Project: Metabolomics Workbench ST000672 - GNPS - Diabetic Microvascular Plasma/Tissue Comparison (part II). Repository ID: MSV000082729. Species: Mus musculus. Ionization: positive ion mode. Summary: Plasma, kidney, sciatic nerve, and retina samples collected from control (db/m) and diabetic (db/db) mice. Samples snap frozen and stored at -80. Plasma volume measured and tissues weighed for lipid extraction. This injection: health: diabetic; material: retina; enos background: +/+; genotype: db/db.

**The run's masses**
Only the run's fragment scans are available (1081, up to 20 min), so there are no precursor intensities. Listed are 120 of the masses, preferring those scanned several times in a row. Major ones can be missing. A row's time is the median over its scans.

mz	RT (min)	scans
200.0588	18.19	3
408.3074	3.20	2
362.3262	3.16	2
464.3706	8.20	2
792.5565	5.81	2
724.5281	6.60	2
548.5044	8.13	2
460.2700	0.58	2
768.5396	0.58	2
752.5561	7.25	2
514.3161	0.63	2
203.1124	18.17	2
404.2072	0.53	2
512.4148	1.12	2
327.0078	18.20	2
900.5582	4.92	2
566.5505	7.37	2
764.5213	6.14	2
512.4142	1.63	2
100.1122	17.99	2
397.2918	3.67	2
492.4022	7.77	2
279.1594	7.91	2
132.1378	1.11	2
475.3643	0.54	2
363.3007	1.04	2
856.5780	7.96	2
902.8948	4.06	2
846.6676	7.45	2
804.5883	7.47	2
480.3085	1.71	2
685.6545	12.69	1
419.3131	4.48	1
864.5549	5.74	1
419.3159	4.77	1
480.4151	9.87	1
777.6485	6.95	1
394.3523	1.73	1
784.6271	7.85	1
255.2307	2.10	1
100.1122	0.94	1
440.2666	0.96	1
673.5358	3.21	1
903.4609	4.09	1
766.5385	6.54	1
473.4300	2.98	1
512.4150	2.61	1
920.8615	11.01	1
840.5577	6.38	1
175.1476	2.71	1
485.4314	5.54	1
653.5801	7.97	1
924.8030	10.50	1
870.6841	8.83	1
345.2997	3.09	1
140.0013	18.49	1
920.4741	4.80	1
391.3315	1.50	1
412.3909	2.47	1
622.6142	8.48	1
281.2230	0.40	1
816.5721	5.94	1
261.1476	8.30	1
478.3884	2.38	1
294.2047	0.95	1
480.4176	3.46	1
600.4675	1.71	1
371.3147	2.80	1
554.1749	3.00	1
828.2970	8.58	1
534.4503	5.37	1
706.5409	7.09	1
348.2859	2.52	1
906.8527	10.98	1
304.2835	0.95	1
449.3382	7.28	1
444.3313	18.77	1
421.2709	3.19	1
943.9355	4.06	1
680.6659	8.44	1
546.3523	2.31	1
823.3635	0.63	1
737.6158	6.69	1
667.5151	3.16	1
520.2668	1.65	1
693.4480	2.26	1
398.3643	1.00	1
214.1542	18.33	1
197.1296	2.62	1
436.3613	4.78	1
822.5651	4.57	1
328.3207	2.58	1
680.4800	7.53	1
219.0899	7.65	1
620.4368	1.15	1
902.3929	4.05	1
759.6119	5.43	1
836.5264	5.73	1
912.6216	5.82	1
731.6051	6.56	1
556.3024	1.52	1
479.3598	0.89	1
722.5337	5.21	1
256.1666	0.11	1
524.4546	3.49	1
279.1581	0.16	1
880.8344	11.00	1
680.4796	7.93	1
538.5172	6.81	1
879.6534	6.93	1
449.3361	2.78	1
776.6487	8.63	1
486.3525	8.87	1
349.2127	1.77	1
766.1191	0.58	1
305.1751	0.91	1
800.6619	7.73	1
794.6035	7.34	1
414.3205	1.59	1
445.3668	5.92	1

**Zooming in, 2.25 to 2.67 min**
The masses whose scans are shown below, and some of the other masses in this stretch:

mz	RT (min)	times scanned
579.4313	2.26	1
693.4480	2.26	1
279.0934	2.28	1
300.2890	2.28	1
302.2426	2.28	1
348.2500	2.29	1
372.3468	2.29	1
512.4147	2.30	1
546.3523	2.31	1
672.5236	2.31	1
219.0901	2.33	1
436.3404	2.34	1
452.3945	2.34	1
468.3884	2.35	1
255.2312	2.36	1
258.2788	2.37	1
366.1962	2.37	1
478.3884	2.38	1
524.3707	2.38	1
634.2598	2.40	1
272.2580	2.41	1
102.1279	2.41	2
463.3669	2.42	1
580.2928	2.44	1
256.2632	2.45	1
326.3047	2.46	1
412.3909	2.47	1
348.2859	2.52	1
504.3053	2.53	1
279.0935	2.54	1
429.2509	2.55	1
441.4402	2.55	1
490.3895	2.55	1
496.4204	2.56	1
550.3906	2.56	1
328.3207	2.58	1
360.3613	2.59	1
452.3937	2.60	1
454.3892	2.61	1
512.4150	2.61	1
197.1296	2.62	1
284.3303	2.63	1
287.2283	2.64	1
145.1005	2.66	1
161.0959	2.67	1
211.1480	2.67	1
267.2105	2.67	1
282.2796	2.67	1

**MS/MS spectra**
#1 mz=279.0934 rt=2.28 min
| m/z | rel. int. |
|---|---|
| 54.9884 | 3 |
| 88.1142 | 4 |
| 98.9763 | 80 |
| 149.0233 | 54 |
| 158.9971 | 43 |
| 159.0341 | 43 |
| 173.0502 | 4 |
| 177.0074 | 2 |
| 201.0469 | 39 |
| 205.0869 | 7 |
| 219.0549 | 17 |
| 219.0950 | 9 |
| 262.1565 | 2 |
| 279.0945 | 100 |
Composition C18H16OP+; not identified further. Much of the strong signal is not assigned to this ion.

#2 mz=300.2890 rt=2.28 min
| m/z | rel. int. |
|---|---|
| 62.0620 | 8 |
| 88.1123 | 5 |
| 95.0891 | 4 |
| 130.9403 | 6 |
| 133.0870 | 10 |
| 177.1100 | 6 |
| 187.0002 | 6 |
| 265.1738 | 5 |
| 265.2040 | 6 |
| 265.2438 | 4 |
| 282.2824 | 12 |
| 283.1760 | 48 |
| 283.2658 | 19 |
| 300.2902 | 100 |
Composition C18H38NO2+; not identified further.

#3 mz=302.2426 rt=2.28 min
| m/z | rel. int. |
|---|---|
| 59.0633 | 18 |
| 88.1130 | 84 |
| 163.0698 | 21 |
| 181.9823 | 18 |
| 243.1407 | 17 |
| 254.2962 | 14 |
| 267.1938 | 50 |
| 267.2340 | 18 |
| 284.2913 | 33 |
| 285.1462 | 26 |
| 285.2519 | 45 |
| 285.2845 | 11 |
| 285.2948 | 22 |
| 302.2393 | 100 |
Small ions: 88.1130 C5H14N+. No confident formula. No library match.

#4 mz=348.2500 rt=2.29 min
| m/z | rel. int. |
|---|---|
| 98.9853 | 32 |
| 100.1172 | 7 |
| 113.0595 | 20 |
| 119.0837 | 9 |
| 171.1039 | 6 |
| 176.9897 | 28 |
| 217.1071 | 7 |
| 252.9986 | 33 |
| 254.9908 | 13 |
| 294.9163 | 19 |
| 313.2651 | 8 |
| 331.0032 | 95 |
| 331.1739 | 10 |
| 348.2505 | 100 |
Ion formula probably C19H35NNaO3+. This ion alone may not settle the call.

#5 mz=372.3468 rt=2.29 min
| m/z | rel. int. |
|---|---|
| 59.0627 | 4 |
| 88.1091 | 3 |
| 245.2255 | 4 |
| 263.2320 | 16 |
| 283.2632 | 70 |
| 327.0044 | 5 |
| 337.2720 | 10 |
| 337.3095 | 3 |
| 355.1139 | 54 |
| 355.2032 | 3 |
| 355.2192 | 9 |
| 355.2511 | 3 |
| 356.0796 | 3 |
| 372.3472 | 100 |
Ion formula probably C22H46NO3+. This ion alone may not settle the call.

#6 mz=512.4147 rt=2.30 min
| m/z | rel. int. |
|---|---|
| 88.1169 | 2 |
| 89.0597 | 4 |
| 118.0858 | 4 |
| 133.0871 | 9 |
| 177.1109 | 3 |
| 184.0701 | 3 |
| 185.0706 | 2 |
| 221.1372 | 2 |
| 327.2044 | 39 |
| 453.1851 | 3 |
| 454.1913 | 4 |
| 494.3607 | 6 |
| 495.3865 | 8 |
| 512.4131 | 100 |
Ion formula probably C26H58NO8+. This scan alone may not settle the call.

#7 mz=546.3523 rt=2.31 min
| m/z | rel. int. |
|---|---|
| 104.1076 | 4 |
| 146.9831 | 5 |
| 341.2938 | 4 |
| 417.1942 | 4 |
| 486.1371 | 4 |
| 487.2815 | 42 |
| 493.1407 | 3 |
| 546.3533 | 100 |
A weak lead: LPC 18:0, C26H54NO7P, [M+Na]+.
Peaks:
  546.3533 = precursor
  487.2815 = C23H45NaO7P+ (loss of C3H9N)
  104.1076 = C5H14NO+

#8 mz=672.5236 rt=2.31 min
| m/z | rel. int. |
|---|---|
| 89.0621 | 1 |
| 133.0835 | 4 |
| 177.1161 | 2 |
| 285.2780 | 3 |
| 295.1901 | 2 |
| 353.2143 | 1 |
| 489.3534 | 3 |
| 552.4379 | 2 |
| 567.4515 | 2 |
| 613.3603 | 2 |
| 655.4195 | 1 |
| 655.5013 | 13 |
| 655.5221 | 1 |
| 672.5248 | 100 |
Ion formula probably C34H74NO11+. The call may need more than this one scan.
Peaks:
  672.5248 = precursor
  655.5013 = C34H71O11+ (loss of NH3)
  567.4515 = C33H61NO6+•
  552.4379 = C33H60O6+•
  295.1901 = C17H27O4+
  285.2780 = C18H37O2+
Ranked candidates for C34H70O11 [M+NH4]+:
  CCCCCCCCCCCCCCOCCOCCOCCOCCOCCOCCOCCOCCOCCOCCO, p=25%
  CCCCCCCCCCCCOCCOCCOCCOCCOCCOCCOCCOCCOCCOCCOCC, p=5%
  something else, p=70%

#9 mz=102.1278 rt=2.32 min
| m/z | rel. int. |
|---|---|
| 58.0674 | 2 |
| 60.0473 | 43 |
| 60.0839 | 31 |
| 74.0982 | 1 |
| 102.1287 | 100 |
Ion formula probably C6H16N+.

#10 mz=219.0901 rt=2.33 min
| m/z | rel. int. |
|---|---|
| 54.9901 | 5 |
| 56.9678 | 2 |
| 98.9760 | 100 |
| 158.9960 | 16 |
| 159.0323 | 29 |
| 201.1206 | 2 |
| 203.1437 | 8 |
Reads as metal adduct ion.

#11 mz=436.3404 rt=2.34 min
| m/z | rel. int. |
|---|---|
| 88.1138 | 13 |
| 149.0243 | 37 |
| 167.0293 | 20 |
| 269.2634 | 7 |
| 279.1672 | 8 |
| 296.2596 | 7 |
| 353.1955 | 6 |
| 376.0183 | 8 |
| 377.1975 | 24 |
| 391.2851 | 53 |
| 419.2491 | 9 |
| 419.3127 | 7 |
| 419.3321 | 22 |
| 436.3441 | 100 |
Ion formula probably C26H46NO4+.

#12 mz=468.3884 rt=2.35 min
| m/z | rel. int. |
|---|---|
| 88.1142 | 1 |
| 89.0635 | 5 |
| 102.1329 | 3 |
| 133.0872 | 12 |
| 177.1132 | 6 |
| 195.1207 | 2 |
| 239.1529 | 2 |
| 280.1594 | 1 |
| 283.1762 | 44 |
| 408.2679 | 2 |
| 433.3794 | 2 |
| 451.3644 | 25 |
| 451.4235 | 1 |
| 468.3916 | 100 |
Ion formula probably C24H54NO7+. The call may need more than this one scan.
Peaks:
  468.3916 = precursor
  451.3644 = C24H51O7+ (loss of NH3)
  283.1762 = C12H27O7+ (loss of C12H27N)
Ranked candidates for C24H50O7 [M+NH4]+:
  CCCCCCCCCCOCC(C)OCC(C)OCCOCCOCCOCCO (in silico), p=11%
  something else, p=89%

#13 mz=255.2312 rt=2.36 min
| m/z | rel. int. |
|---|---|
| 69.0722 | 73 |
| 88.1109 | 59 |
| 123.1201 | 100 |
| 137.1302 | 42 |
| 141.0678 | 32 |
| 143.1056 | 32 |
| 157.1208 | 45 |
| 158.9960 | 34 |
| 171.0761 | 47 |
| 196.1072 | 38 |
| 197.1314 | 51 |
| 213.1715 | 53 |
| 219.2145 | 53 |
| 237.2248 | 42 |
Ion formula probably C16H31O2+.

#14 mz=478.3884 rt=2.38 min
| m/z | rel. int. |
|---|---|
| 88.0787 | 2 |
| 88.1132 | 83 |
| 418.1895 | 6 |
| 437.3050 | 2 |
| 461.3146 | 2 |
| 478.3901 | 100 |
Composition C29H52NO4+; not identified further. This scan alone may not settle the call.

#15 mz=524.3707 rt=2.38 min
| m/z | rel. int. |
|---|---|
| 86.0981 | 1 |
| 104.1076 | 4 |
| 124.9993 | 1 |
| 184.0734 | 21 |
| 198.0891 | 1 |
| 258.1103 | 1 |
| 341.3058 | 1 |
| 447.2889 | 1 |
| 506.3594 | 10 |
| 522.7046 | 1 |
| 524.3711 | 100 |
Elutes with scan 7, and together they fit one molecule, C26H54NO7P, as [M+Na]+ there and [M+H]+ here. Level 3: LPC 18:0 | C26H54NO7P | [M+H]+.
Peaks:
  524.3711 = precursor
  506.3594 = C26H53NO6P+ (loss of H2O)
  341.3058 = C21H41O3+ (loss of C5H14NO4P)
  184.0734 = C5H15NO4P+
  124.9993 = C2H6O4P+
  104.1076 = C5H14NO+

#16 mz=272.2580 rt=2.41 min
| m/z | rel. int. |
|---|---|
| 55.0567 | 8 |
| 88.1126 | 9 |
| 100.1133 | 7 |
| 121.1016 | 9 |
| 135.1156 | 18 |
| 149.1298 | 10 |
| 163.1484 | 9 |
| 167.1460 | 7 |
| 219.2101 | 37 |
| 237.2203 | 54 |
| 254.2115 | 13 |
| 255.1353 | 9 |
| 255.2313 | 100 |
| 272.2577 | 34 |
Ion formula probably C16H34NO2+. The call may need more than this one scan.
Peaks:
  272.2577 = precursor
  255.2313 = C16H31O2+ (loss of NH3)
  237.2203 = C16H29O+ (loss of H2O + NH3)
  219.2101 = C16H27+ (loss of 2 H2O + NH3)
  121.1016 = C9H13+

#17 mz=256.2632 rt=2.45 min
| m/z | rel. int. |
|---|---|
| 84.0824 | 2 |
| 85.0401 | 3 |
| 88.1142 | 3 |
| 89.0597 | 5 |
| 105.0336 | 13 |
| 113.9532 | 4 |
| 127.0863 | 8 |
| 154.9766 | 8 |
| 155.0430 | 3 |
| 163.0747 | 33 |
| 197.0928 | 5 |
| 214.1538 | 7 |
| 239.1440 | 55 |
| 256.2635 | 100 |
Ion formula probably C16H34NO+.

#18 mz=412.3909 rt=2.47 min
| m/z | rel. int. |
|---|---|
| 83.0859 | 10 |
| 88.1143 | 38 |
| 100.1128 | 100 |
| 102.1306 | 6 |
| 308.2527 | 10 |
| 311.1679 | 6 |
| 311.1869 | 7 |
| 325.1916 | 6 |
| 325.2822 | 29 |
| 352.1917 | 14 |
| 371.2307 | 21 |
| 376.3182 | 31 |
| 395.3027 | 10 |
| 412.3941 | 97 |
Small ions: 100.1128 C6H14N+, 83.0859 C6H11+. No confident formula. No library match.

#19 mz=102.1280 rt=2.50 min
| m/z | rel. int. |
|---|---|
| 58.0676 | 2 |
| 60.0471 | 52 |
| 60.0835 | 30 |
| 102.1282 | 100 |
Ion formula probably C6H16N+.

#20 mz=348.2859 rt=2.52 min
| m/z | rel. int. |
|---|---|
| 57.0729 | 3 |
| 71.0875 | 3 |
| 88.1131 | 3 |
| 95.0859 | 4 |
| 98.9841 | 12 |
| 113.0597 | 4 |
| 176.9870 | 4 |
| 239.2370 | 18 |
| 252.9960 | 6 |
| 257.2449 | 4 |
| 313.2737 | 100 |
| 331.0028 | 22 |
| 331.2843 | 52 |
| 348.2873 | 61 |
Ion formula probably C20H39NNaO2+. This ion alone may not settle the call.
Peaks:
  348.2873 = precursor
  239.2370 = C16H31O+ (loss of C4H8NNaO)

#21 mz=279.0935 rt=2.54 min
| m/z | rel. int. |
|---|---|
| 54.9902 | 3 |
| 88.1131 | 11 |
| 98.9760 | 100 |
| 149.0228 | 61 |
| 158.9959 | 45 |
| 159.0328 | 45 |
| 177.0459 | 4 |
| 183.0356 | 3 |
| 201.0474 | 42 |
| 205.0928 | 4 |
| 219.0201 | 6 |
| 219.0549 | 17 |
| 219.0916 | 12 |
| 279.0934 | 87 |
Composition C18H16OP+; not identified further. Much of the strong signal is not assigned to this ion.

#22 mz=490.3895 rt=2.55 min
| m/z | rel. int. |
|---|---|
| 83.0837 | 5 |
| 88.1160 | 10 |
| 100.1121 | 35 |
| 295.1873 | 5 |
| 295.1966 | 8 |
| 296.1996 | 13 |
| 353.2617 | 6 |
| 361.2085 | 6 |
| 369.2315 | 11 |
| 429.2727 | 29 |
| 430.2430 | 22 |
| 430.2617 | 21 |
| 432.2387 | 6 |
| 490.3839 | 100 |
Small ions: 100.1121 C6H14N+. No confident formula. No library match.

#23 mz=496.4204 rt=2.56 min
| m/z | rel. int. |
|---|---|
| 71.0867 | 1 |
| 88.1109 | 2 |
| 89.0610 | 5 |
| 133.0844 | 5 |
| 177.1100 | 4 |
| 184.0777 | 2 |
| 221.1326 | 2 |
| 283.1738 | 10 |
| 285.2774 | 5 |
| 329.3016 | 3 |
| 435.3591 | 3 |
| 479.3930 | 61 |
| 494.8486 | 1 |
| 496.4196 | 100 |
Ion C26H58NO7+, likely [M+NH4]+ of C26H54O7; structure open. This scan alone may not settle the call.
Peaks:
  496.4196 = precursor
  479.3930 = C26H55O7+ (loss of NH3)
  283.1738 = C12H27O7+
Ranked candidates for C26H54O7 [M+NH4]+:
  3,6,9,12,15,18-Hexaoxadotriacontan-1-ol, CCCCCCCCCCCCCCOCCOCCOCCOCCOCCOCCO, p=39%
  CCCCCCCCCCCCC(C)OCCOCCOCCOCCOCCOCCO (in silico), p=4%
  something else, p=57%

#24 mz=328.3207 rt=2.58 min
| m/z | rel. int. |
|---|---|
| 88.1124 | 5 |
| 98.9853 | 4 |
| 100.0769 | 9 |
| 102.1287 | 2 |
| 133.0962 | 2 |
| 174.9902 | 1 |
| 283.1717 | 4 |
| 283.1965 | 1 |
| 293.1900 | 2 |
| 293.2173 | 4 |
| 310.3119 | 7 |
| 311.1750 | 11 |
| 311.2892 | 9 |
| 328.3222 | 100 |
Composition C20H42NO2+; not identified further.

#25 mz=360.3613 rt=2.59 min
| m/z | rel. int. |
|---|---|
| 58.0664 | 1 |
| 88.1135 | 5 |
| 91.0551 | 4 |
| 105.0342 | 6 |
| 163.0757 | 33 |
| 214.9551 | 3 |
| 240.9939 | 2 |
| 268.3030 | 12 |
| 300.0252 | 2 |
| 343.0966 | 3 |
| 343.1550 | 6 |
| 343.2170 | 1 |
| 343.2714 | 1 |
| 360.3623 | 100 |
Ion formula probably C25H46N+. The call may need more than this one scan.

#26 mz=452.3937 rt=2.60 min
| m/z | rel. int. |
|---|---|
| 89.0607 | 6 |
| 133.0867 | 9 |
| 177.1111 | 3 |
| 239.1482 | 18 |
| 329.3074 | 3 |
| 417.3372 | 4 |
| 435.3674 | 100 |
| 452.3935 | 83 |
Tentatively CCCCCCCCCCCCCCOCCOCCOCCOCCOCCO or a related isomer (C24H50O6, [M+NH4]+). Class: Organooxygen compounds.
Peaks:
  452.3935 = precursor
  435.3674 = C24H51O6+ (loss of NH3)
  239.1482 = C10H23O6+

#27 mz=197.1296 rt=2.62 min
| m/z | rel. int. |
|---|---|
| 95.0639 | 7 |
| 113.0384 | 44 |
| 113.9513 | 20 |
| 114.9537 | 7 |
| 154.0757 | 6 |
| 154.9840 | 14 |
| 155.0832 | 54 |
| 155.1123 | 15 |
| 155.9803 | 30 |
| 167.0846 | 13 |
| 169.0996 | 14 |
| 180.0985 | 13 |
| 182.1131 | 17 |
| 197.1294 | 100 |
Ion formula probably C10H17N2O2+. This scan alone may not settle the call. Much of the strong signal is not assigned to this ion.

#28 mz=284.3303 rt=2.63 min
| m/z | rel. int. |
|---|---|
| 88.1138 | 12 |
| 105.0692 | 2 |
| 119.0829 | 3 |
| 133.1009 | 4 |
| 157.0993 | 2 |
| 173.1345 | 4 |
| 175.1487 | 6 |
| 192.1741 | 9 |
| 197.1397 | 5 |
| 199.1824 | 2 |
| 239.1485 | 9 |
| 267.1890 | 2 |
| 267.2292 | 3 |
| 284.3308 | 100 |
Ion formula probably C19H42N+.

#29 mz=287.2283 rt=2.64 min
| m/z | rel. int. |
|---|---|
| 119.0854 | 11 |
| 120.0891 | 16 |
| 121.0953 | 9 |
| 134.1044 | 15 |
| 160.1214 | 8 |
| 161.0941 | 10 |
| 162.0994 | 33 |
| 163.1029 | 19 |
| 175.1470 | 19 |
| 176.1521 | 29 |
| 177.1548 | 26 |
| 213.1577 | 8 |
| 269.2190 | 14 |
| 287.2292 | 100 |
Mass differences fit H2O to 269.2190. No confident formula. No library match.

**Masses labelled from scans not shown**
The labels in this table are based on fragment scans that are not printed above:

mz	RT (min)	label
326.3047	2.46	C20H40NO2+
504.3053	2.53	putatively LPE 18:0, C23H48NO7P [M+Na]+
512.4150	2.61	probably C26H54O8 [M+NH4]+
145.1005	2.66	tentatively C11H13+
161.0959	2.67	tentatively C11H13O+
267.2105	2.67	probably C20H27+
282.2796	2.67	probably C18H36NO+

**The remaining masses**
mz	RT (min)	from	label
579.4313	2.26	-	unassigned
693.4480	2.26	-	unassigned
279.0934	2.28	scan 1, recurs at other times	probably C18H16OP+ (the spectrum may be mixed) (perhaps background, or a peak's tail)
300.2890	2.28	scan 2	probably C18H38NO2+
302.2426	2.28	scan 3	unassigned
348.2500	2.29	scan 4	tentatively C19H35NNaO3+
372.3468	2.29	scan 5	tentatively C22H46NO3+
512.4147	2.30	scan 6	tentatively C26H58NO8+
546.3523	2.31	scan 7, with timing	probably [M+Na]+ of the molecule that gives 524.3707 (LPC 18:0)
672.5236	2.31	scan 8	tentatively C34H74NO11+
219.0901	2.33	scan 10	probably a metal adduct ion
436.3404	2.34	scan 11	tentatively C26H46NO4+
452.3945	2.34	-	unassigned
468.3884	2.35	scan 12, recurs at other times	tentatively C24H54NO7+ (perhaps background, or a peak's tail)
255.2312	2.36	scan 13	tentatively C16H31O2+
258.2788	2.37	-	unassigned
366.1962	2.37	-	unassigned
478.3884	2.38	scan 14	probably C29H52NO4+
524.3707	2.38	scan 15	LPC 18:0, C26H54NO7P [M+H]+
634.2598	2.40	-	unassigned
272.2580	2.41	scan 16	tentatively C16H34NO2+
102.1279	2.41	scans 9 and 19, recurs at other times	tentatively C6H16N+ (perhaps background, or a peak's tail)
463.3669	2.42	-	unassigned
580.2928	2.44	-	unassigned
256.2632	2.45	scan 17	tentatively C16H34NO+
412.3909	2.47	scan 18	unassigned
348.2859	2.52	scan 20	tentatively C20H39NNaO2+
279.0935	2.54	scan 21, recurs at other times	probably C18H16OP+ (the spectrum may be mixed) (perhaps background, or a peak's tail)
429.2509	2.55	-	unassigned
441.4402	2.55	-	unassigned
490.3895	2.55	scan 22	unassigned
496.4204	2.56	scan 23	probably C26H54O7 [M+NH4]+
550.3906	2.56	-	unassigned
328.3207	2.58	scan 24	probably C20H42NO2+
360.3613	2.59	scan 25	tentatively C25H46N+
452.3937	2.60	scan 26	tentatively CCCCCCCCCCCCCCOCCOCCOCCOCCOCCO or an isomer, C24H50O6 [M+NH4]+, usually a lab contaminant
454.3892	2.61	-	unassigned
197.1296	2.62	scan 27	tentatively C10H17N2O2+ (the spectrum may be mixed)
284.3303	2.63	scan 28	tentatively C19H42N+
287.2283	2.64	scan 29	unassigned
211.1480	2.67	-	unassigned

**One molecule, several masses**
- At 2.38 min, 2 masses probably come from one molecule, LPC 18:0 (C26H54NO7P): 524.3707 [M+H]+ and 546.3523 [M+Na]+.